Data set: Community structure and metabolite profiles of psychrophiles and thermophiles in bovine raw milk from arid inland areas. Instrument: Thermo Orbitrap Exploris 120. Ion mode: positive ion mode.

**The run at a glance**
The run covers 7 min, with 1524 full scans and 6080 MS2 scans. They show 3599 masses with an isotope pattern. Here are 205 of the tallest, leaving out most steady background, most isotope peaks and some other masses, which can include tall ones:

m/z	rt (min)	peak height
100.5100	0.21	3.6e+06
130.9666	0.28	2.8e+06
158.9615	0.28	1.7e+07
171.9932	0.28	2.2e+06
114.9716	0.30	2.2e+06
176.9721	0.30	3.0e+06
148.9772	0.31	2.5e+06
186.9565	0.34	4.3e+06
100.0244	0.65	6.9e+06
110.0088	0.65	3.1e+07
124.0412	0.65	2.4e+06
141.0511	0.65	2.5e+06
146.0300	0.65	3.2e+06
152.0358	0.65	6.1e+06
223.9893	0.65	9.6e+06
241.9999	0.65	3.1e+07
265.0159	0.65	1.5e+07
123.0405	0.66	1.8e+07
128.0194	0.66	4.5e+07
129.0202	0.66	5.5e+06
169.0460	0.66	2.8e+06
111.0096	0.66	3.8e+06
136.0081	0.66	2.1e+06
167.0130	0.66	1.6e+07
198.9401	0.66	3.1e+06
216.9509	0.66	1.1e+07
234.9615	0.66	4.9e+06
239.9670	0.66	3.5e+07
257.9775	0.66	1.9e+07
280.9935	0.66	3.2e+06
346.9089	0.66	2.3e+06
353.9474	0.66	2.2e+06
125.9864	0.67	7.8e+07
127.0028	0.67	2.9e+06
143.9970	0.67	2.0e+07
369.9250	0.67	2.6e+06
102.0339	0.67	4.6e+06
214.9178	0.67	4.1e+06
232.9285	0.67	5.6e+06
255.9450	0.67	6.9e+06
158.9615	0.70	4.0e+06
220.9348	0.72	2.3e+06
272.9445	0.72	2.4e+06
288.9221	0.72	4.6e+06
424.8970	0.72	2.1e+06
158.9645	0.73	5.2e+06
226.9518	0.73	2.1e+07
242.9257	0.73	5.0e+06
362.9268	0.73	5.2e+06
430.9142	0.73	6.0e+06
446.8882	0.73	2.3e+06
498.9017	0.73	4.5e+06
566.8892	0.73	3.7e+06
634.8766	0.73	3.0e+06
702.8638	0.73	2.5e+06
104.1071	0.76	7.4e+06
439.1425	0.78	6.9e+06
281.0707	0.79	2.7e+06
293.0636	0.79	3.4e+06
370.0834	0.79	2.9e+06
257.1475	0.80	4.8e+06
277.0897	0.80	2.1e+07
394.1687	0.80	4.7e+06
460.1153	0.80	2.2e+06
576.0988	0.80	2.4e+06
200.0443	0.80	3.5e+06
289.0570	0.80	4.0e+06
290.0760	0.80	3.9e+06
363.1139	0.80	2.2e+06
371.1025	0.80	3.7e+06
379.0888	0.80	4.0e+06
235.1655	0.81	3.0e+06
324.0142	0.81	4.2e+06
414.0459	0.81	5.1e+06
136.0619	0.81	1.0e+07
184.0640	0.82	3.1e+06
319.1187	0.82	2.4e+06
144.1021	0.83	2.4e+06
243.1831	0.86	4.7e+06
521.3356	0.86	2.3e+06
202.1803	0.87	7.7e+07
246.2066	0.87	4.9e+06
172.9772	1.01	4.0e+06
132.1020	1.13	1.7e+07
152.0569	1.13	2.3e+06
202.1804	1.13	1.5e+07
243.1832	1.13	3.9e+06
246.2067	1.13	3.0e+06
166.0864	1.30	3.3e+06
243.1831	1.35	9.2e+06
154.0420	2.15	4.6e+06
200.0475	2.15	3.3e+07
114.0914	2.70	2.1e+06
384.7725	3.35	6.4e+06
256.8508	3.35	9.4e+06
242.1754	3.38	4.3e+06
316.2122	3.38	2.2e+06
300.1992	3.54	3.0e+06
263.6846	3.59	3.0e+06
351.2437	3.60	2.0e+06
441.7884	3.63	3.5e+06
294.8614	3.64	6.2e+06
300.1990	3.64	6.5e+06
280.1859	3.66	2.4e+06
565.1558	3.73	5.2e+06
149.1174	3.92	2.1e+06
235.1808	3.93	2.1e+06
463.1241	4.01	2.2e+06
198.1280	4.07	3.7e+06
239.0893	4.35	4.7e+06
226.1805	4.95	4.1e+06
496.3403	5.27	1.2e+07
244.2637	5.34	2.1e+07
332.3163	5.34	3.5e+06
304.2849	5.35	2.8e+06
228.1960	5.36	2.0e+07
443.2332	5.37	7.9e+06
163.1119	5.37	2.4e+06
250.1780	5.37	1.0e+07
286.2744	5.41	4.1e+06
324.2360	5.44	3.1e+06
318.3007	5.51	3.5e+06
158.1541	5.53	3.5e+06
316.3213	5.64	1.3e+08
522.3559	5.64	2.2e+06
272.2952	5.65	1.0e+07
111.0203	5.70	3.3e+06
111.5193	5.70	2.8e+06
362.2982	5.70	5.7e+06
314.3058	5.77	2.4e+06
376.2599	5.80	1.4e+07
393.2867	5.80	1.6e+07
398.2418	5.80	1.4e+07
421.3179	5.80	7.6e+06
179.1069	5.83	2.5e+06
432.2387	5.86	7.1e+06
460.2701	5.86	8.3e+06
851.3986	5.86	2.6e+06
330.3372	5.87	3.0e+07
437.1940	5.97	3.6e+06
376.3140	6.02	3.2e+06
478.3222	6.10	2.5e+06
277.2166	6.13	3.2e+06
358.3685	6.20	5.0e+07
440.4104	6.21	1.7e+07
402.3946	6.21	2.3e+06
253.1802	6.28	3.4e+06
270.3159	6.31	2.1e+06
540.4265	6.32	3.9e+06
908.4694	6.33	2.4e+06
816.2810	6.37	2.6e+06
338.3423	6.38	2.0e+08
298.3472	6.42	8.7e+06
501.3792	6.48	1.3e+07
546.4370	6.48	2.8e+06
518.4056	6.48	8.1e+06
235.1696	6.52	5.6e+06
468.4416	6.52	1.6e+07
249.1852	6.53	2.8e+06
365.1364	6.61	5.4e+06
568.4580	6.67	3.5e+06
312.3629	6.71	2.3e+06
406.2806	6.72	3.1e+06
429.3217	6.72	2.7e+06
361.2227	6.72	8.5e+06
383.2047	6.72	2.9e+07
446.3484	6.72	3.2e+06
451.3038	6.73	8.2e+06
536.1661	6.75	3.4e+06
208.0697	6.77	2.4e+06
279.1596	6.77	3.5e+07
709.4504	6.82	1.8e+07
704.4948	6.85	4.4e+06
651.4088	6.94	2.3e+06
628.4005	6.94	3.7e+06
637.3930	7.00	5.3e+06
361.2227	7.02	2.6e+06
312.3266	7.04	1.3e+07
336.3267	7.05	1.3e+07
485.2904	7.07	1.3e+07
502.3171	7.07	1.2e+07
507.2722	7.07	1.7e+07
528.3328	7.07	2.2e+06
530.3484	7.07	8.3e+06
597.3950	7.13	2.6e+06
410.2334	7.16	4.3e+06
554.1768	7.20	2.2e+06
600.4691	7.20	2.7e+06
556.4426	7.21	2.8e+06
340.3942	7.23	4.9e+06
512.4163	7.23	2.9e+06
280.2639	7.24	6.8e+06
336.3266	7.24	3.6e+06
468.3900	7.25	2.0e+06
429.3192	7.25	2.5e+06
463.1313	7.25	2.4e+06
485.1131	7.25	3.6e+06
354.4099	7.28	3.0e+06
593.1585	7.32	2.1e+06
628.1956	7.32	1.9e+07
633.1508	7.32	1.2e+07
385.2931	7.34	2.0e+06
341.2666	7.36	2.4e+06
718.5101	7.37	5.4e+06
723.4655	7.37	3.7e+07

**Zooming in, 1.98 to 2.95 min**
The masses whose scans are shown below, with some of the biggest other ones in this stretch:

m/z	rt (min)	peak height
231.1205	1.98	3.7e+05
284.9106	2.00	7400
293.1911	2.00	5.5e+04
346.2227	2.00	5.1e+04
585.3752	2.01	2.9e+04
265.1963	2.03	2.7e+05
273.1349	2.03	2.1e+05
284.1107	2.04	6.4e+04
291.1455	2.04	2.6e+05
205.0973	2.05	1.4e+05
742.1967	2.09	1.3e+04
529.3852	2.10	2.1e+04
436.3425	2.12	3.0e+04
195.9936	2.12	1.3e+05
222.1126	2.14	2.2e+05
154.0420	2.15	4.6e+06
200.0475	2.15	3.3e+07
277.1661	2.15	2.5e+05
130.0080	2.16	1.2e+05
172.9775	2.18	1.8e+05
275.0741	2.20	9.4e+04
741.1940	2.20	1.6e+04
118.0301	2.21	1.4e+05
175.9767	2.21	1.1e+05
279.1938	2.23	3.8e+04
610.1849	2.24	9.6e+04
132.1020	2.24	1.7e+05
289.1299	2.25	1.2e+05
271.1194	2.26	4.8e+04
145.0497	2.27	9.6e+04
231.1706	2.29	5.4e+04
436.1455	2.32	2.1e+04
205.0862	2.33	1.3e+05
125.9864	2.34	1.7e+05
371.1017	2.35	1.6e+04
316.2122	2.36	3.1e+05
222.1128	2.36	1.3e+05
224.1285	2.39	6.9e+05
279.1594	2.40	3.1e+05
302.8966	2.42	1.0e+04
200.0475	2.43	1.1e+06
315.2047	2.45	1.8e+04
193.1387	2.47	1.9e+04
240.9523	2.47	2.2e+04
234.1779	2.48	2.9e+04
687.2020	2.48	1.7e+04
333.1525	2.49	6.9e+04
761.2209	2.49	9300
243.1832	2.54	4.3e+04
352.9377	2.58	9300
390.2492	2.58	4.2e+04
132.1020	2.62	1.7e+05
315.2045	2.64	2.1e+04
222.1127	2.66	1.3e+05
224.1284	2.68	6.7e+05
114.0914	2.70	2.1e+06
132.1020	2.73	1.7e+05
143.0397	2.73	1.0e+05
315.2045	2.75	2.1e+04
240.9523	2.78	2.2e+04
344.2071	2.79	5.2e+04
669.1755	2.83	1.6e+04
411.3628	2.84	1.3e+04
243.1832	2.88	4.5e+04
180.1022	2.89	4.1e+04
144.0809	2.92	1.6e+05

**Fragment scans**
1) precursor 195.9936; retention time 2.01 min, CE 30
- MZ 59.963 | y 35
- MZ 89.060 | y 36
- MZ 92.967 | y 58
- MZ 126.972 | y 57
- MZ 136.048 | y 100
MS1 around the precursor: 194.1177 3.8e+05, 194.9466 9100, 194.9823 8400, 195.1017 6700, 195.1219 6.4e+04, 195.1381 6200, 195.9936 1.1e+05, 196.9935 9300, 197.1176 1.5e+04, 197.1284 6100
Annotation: Likely inorganic or metal-containing ion. This scan alone may not settle the call.

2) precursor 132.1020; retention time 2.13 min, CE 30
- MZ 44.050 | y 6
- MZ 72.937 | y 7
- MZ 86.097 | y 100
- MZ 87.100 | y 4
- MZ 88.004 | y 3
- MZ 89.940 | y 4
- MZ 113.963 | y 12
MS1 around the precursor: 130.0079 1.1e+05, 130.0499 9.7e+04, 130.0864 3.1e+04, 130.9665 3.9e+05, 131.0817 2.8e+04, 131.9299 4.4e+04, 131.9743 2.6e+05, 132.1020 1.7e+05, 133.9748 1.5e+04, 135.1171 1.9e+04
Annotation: [M+H]+ of C6H13NO2; a weak lead is Leucine, CC(C)CC(N)C(=O)O or something close to it. The spectrum may be mixed.
Peaks:
86.097: C5H12N+ (loss of CH2O2)
44.050: C2H6N+ (loss of C4H8O2)

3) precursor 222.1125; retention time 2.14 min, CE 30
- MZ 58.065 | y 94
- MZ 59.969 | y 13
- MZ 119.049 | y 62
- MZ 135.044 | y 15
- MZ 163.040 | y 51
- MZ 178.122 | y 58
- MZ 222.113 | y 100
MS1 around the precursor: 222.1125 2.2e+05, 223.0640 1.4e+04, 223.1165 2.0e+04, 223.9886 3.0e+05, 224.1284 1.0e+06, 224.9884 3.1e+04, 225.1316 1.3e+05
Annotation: Composition C12H16NO3+; not identified further.
Chance of each structure for C12H16NO3 [M]+:
C[N+](C)(C)CC(=O)c1ccc(C(=O)O)cc1 (in silico) (9%)
C[N+](C)(C)C(C(=O)O)C(=O)c1ccccc1 (in silico) (7%)
something else (84%)
Peaks:
222.113: precursor
178.122: C11H16NO+ (loss of CO2)
163.040: C9H7O3+ (loss of C3H9N)
135.044: C8H7O2+ (loss of C4H9NO)
119.049: C8H7O+
58.065: C3H8N+

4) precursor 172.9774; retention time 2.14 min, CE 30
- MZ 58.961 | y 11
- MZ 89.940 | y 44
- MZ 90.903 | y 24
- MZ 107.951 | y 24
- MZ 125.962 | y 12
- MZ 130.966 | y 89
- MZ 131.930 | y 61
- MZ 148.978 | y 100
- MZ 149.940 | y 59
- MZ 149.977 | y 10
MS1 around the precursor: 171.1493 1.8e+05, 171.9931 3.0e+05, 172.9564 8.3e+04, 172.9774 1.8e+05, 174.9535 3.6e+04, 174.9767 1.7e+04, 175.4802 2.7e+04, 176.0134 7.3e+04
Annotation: Likely inorganic or metal-containing ion.

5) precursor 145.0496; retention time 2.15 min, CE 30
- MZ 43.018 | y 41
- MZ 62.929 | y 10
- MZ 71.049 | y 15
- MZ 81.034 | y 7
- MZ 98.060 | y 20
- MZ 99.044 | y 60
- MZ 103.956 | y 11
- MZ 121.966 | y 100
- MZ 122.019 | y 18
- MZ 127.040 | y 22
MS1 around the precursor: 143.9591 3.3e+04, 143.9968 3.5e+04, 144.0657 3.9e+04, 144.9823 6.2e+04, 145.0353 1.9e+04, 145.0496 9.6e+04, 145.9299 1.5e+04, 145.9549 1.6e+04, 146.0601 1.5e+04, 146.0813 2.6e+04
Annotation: Composition C6H9O4+; not identified further. Much of the strong signal is not assigned to this ion.

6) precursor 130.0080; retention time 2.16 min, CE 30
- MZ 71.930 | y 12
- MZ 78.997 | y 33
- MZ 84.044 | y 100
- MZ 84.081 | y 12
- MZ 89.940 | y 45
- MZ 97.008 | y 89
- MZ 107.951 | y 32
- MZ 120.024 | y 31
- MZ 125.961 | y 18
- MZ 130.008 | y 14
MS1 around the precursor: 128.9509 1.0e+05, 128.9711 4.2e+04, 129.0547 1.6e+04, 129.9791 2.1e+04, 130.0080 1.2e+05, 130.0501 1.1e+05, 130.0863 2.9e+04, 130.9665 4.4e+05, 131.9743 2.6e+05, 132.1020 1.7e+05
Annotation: Reads as aluminium adduct ion (AlC3H5NO3+). The spectrum may be mixed.

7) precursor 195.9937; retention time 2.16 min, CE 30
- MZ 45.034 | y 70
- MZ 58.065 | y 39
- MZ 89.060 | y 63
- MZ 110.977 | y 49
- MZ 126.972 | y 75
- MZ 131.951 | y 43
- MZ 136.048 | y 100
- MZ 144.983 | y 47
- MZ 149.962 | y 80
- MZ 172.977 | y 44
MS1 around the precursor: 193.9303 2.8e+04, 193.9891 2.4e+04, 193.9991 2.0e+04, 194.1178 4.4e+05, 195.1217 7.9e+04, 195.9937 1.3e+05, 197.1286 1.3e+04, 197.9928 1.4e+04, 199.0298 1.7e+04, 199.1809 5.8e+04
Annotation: Likely inorganic or metal-containing ion. This scan alone may not settle the call.

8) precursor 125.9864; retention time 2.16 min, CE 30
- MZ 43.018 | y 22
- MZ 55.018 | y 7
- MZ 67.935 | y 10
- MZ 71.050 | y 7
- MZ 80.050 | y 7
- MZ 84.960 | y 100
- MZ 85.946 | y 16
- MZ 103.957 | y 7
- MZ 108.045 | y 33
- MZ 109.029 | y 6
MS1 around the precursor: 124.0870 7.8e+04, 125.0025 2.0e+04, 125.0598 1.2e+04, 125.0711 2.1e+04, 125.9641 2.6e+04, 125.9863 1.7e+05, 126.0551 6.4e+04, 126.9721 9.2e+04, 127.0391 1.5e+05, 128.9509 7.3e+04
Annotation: Likely inorganic or metal-containing ion.

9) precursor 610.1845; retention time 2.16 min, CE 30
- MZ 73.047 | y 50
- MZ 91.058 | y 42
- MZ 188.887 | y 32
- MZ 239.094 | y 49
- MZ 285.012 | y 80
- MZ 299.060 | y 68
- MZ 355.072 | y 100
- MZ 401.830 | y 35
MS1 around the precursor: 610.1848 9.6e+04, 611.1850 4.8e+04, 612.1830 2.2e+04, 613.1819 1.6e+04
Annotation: Likely siloxane background ion.

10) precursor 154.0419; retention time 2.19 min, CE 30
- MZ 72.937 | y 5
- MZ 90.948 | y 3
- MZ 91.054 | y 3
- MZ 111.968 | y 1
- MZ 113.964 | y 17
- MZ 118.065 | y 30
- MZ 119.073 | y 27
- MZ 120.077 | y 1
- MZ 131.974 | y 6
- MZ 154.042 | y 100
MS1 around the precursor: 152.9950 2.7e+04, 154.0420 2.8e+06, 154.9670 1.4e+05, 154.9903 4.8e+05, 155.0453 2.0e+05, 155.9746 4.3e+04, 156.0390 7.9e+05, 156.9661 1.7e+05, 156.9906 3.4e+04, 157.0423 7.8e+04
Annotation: Composition C8H9ClN+; not identified further. Possibly formed in the source.
Peaks:
154.042: precursor
119.073: C8H9N+•
118.065: C8H8N+ (loss of HCl)
91.054: C7H7+ (loss of CH2ClN)

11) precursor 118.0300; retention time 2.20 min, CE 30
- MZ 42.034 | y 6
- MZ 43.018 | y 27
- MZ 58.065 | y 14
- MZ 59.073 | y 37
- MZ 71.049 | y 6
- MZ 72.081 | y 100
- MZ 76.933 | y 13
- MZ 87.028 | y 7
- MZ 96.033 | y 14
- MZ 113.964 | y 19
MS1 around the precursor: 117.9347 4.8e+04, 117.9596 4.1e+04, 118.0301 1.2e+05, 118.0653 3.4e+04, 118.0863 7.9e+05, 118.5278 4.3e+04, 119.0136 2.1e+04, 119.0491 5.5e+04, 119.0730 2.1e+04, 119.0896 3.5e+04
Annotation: Small ions: 42.034 C2H4N+. The spectrum may be mixed.

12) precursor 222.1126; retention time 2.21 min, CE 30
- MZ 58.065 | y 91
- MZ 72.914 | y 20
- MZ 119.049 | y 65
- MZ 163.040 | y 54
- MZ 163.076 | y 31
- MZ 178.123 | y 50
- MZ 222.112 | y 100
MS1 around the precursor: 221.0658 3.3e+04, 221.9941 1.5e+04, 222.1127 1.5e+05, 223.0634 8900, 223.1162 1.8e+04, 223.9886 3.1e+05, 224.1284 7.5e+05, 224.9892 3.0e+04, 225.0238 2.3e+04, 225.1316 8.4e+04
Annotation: Composition C12H16NO3+; not identified further.
Chance of each structure for C12H16NO3 [M]+:
C[N+](C)(C)CC(=O)c1ccc(C(=O)O)cc1 (in silico) (9%)
C[N+](C)(C)C(C(=O)O)C(=O)c1ccccc1 (in silico) (7%)
something else (84%)
Peaks:
222.112: precursor
178.123: C11H16NO+ (loss of CO2)
163.076: C10H11O2+ (loss of C2H5NO)
163.040: C9H7O3+ (loss of C3H9N)
119.049: C8H7O+
58.065: C3H8N+

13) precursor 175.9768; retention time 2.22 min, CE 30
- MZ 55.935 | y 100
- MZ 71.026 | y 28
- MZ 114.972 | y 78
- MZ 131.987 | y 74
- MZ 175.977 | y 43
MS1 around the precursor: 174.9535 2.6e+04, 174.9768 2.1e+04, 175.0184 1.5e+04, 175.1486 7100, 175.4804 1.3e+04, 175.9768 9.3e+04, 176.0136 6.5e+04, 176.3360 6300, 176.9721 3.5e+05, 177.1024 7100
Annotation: Likely inorganic or metal-containing ion.

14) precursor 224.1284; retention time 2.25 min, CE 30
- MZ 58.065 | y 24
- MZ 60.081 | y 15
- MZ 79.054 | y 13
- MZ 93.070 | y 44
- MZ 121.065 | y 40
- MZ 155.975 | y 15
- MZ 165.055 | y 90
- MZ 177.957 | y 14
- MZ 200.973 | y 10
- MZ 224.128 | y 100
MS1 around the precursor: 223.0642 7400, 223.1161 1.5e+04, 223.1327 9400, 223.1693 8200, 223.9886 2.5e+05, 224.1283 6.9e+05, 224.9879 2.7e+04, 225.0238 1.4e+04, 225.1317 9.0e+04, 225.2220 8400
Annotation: Composition C12H18NO3+; not identified further.
Peaks:
224.128: precursor
165.055: C9H9O3+ (loss of C3H9N)
121.065: C8H9O+
93.070: C7H9+
79.054: C6H7+
60.081: C3H10N+
58.065: C3H8N+

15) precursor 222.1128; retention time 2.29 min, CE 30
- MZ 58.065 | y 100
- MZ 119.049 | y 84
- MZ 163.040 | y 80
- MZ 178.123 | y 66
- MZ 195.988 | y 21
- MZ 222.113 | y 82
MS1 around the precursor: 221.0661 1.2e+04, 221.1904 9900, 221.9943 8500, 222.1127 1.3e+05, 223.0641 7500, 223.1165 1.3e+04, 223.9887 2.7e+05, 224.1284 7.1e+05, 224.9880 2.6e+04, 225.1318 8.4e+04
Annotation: Composition C12H16NO3+; not identified further.
Peaks:
222.113: precursor
178.123: C11H16NO+ (loss of CO2)
163.040: C9H7O3+ (loss of C3H9N)
119.049: C8H7O+
58.065: C3H8N+

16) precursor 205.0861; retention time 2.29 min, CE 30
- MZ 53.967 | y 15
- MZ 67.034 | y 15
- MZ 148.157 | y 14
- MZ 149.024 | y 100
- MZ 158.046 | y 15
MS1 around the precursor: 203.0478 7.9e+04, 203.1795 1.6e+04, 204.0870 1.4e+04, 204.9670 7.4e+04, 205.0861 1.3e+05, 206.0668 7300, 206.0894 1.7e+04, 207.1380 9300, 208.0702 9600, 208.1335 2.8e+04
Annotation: Composition C12H13O3+; not identified further.
Peaks:
149.024: C8H5O3+ (loss of C4H8)

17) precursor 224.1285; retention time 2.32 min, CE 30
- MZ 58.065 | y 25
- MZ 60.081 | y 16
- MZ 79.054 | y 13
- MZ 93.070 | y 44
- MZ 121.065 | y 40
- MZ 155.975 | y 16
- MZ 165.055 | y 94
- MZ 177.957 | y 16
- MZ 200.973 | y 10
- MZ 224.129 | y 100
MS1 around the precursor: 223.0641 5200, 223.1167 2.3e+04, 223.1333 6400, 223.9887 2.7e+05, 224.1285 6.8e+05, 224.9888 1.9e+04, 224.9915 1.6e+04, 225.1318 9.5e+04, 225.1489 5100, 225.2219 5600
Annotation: Composition C12H18NO3+; not identified further.
Peaks:
224.129: precursor
165.055: C9H9O3+ (loss of C3H9N)
121.065: C8H9O+
93.070: C7H9+
79.054: C6H7+
60.081: C3H10N+
58.065: C3H8N+

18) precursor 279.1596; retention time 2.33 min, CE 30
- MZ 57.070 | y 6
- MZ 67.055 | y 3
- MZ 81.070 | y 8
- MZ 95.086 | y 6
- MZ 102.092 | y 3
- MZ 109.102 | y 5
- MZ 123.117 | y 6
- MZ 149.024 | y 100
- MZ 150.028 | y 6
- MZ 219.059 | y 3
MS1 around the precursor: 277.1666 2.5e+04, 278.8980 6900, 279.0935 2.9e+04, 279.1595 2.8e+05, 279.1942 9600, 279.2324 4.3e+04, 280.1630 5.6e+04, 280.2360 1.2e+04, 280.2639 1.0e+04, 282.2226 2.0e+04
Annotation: C16H22O4, [M+H]+: Dibutyl phthalate or an isomer (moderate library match). CCCCOC(=O)c1ccccc1C(=O)OCCCC Ambiguous: Diisobutyl phthalate (CC(C)COC(=O)c1ccccc1C(=O)OCC(C)C) fits too.
Peaks:
149.024: C8H5O3+
123.117: C9H15+
109.102: C8H13+
95.086: C7H11+
81.070: C6H9+
67.055: C5H7+
57.070: C4H9+

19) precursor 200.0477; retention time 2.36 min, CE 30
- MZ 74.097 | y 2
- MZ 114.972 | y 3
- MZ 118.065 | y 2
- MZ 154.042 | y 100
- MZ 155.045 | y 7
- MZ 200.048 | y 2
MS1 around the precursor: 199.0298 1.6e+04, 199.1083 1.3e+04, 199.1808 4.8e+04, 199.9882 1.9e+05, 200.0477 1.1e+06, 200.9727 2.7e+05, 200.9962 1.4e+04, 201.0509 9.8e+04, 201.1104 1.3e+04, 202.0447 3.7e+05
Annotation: Likely formula C9H10ClNO2 ([M+H]+, ion C9H11ClNO2+). Class: Carboxylic acids and derivatives.
Chance of each structure for C9H10ClNO2 [M+H]+:
Fenclonine, NC(Cc1ccc(Cl)cc1)C(=O)O (25%)
3-chloro-phenylalanine, NC(Cc1cccc(Cl)c1)C(=O)O (13%)
2-Chloro-phenylalanine, NC(Cc1ccccc1Cl)C(=O)O (8%)
something else (54%)
Peaks:
200.048: precursor
154.042: C8H9ClN+ (loss of CH2O2)

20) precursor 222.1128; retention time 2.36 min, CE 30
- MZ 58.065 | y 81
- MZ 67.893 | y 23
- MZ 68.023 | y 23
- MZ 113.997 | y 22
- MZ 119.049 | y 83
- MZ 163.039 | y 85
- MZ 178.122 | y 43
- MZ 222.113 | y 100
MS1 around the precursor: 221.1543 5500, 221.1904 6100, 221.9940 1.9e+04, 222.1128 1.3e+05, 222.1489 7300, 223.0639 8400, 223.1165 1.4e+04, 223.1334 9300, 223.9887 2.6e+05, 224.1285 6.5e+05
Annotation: Composition C12H16NO3+; not identified further.
Peaks:
222.113: precursor
178.122: C11H16NO+ (loss of CO2)
163.039: C9H7O3+ (loss of C3H9N)
119.049: C8H7O+
58.065: C3H8N+

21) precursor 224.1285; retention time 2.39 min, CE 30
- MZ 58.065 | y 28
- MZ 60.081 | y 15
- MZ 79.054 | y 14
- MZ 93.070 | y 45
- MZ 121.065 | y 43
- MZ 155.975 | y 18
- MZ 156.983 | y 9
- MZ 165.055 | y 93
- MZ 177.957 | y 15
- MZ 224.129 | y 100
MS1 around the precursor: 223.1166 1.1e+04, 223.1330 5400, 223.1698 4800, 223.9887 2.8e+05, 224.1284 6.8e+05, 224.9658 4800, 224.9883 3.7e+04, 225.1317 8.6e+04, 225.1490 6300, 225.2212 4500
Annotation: Composition C12H18NO3+; not identified further.
Peaks:
224.129: precursor
165.055: C9H9O3+ (loss of C3H9N)
121.065: C8H9O+
93.070: C7H9+
79.054: C6H7+
60.081: C3H10N+
58.065: C3H8N+

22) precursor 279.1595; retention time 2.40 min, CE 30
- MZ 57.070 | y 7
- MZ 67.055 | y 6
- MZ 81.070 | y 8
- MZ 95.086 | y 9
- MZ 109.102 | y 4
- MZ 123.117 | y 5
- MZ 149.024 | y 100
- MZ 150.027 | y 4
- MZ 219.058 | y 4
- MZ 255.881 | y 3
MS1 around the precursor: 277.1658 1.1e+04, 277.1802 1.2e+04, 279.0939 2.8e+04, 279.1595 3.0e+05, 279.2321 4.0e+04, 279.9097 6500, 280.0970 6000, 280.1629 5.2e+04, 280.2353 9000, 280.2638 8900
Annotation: C16H22O4, [M+H]+: Dibutyl phthalate or an isomer (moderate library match). CCCCOC(=O)c1ccccc1C(=O)OCCCC The isomer Diisobutyl phthalate (CC(C)COC(=O)c1ccccc1C(=O)OCC(C)C) fits about as well.
Peaks:
149.024: C8H5O3+
123.117: C9H15+
109.102: C8H13+
95.086: C7H11+
81.070: C6H9+
67.055: C5H7+
57.070: C4H9+

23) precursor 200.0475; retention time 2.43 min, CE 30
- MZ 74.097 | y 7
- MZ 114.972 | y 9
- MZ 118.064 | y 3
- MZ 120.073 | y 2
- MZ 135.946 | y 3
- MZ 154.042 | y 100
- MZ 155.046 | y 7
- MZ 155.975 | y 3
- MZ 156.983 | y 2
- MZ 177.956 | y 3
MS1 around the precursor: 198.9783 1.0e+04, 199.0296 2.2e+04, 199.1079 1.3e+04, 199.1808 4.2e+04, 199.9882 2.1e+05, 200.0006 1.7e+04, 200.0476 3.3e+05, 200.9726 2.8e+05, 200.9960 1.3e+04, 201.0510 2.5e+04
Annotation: Likely formula C9H10ClNO2 ([M+H]+, ion C9H11ClNO2+).
Chance of each structure for C9H10ClNO2 [M+H]+:
Fenclonine, NC(Cc1ccc(Cl)cc1)C(=O)O (25%)
3-chloro-phenylalanine, NC(Cc1cccc(Cl)c1)C(=O)O (13%)
2-Chloro-phenylalanine, NC(Cc1ccccc1Cl)C(=O)O (8%)
something else (54%)
Peaks:
154.042: C8H9ClN+ (loss of CH2O2)

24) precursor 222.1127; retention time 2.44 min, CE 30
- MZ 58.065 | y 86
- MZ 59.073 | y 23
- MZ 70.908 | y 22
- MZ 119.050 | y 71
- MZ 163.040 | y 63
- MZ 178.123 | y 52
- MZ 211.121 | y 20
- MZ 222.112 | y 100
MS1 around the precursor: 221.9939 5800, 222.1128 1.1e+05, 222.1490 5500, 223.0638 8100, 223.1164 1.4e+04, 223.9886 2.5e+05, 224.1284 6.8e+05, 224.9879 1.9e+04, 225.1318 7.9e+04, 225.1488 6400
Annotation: Composition C12H16NO3+; not identified further.
Chance of each structure for C12H16NO3 [M]+:
C[N+](C)(C)CC(=O)c1ccc(C(=O)O)cc1 (in silico) (9%)
C[N+](C)(C)C(C(=O)O)C(=O)c1ccccc1 (in silico) (7%)
something else (84%)
Peaks:
222.112: precursor
178.123: C11H16NO+ (loss of CO2)
163.040: C9H7O3+ (loss of C3H9N)
119.050: C8H7O+
58.065: C3H8N+

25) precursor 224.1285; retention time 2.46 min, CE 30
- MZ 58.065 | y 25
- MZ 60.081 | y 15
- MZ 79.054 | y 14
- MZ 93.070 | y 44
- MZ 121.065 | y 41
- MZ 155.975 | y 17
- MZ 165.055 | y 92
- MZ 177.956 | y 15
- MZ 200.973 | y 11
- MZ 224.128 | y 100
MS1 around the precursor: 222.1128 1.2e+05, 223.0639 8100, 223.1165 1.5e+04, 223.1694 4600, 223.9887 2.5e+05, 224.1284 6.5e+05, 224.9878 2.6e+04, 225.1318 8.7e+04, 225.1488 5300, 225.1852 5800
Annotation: Composition C12H18NO3+; not identified further.
Peaks:
224.128: precursor
165.055: C9H9O3+ (loss of C3H9N)
121.065: C8H9O+
93.070: C7H9+
79.054: C6H7+
60.081: C3H10N+
58.065: C3H8N+

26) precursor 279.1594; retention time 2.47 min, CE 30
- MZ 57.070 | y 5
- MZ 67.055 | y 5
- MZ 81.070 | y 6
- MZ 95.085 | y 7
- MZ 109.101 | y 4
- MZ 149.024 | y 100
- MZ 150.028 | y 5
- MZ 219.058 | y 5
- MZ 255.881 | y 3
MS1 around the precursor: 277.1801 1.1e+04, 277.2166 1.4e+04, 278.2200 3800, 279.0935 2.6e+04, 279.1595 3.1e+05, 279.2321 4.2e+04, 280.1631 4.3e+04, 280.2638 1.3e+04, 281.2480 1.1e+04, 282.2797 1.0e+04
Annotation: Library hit: Dibutyl phthalate; C16H22O4; [M+H]+; CCCCOC(=O)c1ccccc1C(=O)OCCCC. Could also be Diisobutyl phthalate (CC(C)COC(=O)c1ccccc1C(=O)OCC(C)C).
Peaks:
149.024: C8H5O3+
109.101: C8H13+
95.085: C7H11+
81.070: C6H9+
67.055: C5H7+
57.070: C4H9+

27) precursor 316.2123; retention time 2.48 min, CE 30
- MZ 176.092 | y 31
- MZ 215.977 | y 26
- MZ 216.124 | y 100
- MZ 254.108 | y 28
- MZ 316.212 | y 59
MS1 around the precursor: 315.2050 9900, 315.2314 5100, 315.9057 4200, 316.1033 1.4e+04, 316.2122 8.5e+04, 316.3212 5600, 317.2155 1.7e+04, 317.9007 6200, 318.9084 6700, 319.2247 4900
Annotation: Composition C16H30NO5+; not identified further.
Chance of each structure for C16H29NO5 [M+H]+:
COC(=O)CCC(=O)OCCN1C(C)(C)CC(O)CC1(C)C (8%)
C=C(CC(=O)OC)OOCCN1C(C)(C)CC(O)CC1(C)C (4%)
something else (88%)
Peaks:
316.212: precursor
216.124: C10H18NO4+
176.092: C7H14NO4+

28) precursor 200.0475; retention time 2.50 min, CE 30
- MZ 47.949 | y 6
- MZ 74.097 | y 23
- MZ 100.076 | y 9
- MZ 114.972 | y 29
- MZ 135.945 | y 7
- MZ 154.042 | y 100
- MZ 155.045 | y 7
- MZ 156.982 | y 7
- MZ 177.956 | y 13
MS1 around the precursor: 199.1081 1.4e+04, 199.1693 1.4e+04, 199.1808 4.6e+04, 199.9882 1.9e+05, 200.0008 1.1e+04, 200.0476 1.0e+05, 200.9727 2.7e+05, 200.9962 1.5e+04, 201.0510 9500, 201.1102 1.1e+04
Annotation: Likely formula C9H10ClNO2 ([M+H]+, ion C9H11ClNO2+).
Chance of each structure for C9H10ClNO2 [M+H]+:
Fenclonine, NC(Cc1ccc(Cl)cc1)C(=O)O (25%)
3-chloro-phenylalanine, NC(Cc1cccc(Cl)c1)C(=O)O (13%)
2-Chloro-phenylalanine, NC(Cc1ccccc1Cl)C(=O)O (8%)
something else (54%)
Peaks:
154.042: C8H9ClN+ (loss of CH2O2)
100.076: C5H10NO+ (loss of C4HClO)

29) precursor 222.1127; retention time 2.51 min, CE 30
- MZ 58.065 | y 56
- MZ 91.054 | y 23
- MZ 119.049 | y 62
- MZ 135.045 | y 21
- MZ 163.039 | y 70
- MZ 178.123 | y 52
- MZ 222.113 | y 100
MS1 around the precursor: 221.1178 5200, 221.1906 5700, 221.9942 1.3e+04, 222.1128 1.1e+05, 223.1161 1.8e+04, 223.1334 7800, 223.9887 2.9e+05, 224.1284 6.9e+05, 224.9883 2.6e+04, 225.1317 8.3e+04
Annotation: Composition C12H16NO3+; not identified further.
Chance of each structure for C12H16NO3 [M]+:
C[N+](C)(C)CC(=O)c1ccc(C(=O)O)cc1 (in silico) (9%)
C[N+](C)(C)C(C(=O)O)C(=O)c1ccccc1 (in silico) (7%)
something else (84%)
Peaks:
222.113: precursor
178.123: C11H16NO+ (loss of CO2)
163.039: C9H7O3+ (loss of C3H9N)
135.045: C8H7O2+ (loss of C4H9NO)
119.049: C8H7O+
91.054: C7H7+
58.065: C3H8N+

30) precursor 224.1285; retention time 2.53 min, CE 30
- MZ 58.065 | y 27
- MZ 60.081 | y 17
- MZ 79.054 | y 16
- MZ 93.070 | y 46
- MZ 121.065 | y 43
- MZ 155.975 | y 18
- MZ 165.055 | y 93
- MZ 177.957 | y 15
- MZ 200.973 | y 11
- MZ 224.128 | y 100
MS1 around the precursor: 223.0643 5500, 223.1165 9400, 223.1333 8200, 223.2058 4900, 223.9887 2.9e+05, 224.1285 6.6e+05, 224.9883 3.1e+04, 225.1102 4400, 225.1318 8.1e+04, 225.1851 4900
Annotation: Composition C12H18NO3+; not identified further.
Peaks:
224.128: precursor
165.055: C9H9O3+ (loss of C3H9N)
121.065: C8H9O+
93.070: C7H9+
79.054: C6H7+
60.081: C3H10N+
58.065: C3H8N+

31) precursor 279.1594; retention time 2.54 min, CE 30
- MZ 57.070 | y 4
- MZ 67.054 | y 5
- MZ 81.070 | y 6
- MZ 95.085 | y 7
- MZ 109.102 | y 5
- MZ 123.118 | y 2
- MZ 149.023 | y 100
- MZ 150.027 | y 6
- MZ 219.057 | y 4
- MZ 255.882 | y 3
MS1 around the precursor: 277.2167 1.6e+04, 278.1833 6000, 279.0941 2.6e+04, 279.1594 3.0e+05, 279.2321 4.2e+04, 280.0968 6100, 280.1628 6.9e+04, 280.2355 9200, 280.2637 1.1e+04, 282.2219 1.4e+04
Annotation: Neutral formula C16H22O4 ([M+H]+); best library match Dibutyl phthalate, SMILES CCCCOC(=O)c1ccccc1C(=O)OCCCC. Ambiguous: Diisobutyl phthalate (CC(C)COC(=O)c1ccccc1C(=O)OCC(C)C) fits too.
Peaks:
149.023: C8H5O3+
123.118: C9H15+
109.102: C8H13+
95.085: C7H11+
81.070: C6H9+
67.054: C5H7+
57.070: C4H9+

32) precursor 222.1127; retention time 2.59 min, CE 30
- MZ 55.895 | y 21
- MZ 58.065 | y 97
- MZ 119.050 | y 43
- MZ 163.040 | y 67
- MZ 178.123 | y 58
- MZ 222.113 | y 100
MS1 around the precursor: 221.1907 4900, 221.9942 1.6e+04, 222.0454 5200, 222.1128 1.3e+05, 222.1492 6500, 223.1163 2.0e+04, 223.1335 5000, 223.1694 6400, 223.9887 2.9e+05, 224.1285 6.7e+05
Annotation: Composition C12H16NO3+; not identified further.
Peaks:
222.113: precursor
178.123: C11H16NO+ (loss of CO2)
163.040: C9H7O3+ (loss of C3H9N)
119.050: C8H7O+
58.065: C3H8N+

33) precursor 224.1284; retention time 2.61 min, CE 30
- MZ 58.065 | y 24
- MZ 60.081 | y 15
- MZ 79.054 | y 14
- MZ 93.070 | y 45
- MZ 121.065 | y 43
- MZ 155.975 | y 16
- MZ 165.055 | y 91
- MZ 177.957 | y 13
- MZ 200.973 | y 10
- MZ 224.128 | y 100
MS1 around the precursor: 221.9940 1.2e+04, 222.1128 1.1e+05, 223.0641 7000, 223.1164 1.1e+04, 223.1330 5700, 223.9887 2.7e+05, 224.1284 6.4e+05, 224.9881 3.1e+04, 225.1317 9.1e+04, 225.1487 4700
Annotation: Composition C12H18NO3+; not identified further.
Peaks:
224.128: precursor
165.055: C9H9O3+ (loss of C3H9N)
121.065: C8H9O+
93.070: C7H9+
79.054: C6H7+
60.081: C3H10N+
58.065: C3H8N+

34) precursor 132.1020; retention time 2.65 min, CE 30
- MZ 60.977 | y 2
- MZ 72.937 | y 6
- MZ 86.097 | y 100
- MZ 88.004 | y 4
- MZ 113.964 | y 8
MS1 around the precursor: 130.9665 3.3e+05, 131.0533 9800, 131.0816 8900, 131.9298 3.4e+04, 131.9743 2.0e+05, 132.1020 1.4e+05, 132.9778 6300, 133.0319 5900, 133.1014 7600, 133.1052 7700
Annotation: Likely formula C6H13NO2 ([M+H]+, ion C6H14NO2+).
Peaks:
86.097: C5H12N+ (loss of CH2O2)

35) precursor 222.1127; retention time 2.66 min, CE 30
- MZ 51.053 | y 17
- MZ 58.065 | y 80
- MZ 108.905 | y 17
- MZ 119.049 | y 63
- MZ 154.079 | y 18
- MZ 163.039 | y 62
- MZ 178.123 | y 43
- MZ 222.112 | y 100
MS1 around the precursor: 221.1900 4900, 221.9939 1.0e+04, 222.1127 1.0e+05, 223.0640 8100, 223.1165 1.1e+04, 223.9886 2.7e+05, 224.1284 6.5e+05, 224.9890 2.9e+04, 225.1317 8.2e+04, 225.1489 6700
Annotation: Composition C12H16NO3+; not identified further.
Chance of each structure for C12H16NO3 [M]+:
C[N+](C)(C)CC(=O)c1ccc(C(=O)O)cc1 (in silico) (9%)
C[N+](C)(C)C(C(=O)O)C(=O)c1ccccc1 (in silico) (7%)
something else (84%)
Peaks:
222.112: precursor
178.123: C11H16NO+ (loss of CO2)
163.039: C9H7O3+ (loss of C3H9N)
119.049: C8H7O+
58.065: C3H8N+

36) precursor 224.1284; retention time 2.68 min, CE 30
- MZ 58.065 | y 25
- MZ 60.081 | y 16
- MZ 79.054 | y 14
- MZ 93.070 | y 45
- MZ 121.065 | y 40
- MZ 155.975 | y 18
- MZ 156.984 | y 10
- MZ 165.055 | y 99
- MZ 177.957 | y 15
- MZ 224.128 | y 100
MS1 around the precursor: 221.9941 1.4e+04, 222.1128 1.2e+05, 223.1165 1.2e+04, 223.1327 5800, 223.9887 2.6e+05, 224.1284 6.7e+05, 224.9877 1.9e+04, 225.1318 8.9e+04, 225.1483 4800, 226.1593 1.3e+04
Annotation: Composition C12H18NO3+; not identified further.
Peaks:
224.128: precursor
165.055: C9H9O3+ (loss of C3H9N)
121.065: C8H9O+
93.070: C7H9+
79.054: C6H7+
60.081: C3H10N+
58.065: C3H8N+

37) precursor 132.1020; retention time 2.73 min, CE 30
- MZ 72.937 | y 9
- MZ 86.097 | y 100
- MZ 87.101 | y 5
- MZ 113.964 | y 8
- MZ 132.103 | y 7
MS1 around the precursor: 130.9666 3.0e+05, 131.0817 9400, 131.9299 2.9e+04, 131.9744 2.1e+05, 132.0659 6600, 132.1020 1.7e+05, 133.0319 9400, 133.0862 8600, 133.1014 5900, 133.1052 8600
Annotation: [M+H]+ of C6H13NO2; a weak lead is Leucine, CC(C)CC(N)C(=O)O or something close to it. The spectrum may be mixed.
Peaks:
132.103: precursor
86.097: C5H12N+ (loss of CH2O2)

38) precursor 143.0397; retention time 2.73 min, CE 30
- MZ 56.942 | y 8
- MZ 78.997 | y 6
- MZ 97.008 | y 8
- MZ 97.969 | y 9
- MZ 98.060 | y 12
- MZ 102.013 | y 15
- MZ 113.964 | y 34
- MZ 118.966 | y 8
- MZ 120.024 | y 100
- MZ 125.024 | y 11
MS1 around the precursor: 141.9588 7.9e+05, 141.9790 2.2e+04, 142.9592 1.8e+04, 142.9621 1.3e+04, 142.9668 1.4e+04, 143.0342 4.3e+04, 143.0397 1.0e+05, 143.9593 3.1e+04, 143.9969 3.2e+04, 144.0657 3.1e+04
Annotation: Small ions: 98.060 C5H8NO+. The spectrum may be mixed.

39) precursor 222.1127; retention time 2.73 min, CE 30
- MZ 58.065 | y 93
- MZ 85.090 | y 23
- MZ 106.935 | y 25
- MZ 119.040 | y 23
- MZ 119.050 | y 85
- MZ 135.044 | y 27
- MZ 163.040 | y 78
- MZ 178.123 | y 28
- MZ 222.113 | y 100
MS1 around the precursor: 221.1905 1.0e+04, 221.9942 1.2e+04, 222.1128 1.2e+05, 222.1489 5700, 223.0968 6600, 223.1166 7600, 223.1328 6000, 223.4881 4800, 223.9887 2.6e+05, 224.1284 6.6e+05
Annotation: Composition C12H16NO3+; not identified further.
Peaks:
222.113: precursor
178.123: C11H16NO+ (loss of CO2)
163.040: C9H7O3+ (loss of C3H9N)
135.044: C8H7O2+ (loss of C4H9NO)
119.050: C8H7O+
58.065: C3H8N+

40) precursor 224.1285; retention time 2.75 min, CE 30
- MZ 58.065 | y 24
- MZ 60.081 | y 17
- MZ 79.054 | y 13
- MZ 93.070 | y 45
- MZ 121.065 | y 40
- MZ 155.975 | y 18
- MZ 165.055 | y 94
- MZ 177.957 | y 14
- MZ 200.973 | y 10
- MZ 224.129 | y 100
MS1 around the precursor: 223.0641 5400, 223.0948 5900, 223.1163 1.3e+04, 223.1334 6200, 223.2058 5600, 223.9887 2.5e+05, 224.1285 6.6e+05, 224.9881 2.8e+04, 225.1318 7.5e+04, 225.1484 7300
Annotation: Composition C12H18NO3+; not identified further.
Peaks:
224.129: precursor
165.055: C9H9O3+ (loss of C3H9N)
121.065: C8H9O+
93.070: C7H9+
79.054: C6H7+
60.081: C3H10N+
58.065: C3H8N+

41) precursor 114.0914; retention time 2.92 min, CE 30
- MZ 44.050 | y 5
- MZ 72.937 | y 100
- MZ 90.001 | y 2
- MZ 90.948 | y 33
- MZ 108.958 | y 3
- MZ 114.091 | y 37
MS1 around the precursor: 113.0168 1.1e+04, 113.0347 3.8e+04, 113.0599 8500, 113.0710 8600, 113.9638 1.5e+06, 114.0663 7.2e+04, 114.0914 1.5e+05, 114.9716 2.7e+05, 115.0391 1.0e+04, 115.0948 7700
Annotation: Best ion formula, uncertain: C6H12NO+. Much of the strong signal is not assigned to this ion. The spectrum may be mixed.

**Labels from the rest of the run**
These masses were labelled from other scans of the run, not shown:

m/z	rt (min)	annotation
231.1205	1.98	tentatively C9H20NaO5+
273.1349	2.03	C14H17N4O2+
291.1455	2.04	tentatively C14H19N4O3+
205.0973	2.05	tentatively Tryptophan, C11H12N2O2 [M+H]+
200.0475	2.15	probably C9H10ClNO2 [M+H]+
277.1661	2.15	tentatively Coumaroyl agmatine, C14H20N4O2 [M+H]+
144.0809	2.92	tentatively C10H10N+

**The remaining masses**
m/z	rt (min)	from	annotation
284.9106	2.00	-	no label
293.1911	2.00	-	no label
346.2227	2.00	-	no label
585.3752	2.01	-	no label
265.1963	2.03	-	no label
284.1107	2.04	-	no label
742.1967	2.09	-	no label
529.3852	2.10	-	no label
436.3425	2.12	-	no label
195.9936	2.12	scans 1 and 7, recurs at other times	probably an inorganic or metal-containing ion (perhaps background, or a peak's tail)
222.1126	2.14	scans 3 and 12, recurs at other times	C12H16NO3+ (perhaps background, or a peak's tail)
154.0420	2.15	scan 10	probably C8H9ClN+
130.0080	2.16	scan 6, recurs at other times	probably an aluminium adduct ion (perhaps background, or a peak's tail)
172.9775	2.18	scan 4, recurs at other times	probably an inorganic or metal-containing ion (perhaps background, or a peak's tail)
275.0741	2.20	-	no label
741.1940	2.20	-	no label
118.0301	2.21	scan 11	no label
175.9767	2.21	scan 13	probably an inorganic or metal-containing ion
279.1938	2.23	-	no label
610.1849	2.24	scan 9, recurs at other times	probably a siloxane background ion (perhaps background, or a peak's tail)
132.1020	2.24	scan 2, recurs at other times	tentatively Leucine or an isomer, C6H13NO2 [M+H]+ (the spectrum may be mixed) (perhaps background, or a peak's tail)
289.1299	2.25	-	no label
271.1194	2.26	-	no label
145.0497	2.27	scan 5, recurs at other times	probably C6H9O4+ (the spectrum may be mixed) (perhaps background, or a peak's tail)
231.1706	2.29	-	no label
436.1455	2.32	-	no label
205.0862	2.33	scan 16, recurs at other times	C12H13O3+ (perhaps background, or a peak's tail)
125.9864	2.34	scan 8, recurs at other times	probably an inorganic or metal-containing ion (perhaps background, or a peak's tail)
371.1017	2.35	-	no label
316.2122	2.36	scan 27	C16H30NO5+
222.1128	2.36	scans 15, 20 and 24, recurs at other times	C12H16NO3+ (perhaps background, or a peak's tail)
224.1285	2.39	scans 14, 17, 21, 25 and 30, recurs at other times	C12H18NO3+ (perhaps background, or a peak's tail)
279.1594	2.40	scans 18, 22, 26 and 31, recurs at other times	putatively Dibutyl phthalate or an isomer, C16H22O4 [M+H]+, usually a lab contaminant (perhaps background, or a peak's tail)
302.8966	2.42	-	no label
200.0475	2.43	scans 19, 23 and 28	probably C9H10ClNO2 [M+H]+
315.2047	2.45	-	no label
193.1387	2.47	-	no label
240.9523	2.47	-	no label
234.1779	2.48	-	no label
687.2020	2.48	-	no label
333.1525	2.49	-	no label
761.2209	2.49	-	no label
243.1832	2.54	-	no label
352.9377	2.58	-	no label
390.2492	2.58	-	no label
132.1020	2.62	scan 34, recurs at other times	probably C6H13NO2 [M+H]+ (perhaps background, or a peak's tail)
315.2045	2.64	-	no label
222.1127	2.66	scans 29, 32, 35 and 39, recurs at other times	C12H16NO3+ (perhaps background, or a peak's tail)
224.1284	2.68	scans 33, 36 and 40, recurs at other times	C12H18NO3+ (perhaps background, or a peak's tail)
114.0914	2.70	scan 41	tentatively C6H12NO+ (the spectrum may be mixed)
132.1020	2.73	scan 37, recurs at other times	tentatively Leucine or an isomer, C6H13NO2 [M+H]+ (the spectrum may be mixed) (perhaps background, or a peak's tail)
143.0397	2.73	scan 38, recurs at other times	no label (perhaps background, or a peak's tail)
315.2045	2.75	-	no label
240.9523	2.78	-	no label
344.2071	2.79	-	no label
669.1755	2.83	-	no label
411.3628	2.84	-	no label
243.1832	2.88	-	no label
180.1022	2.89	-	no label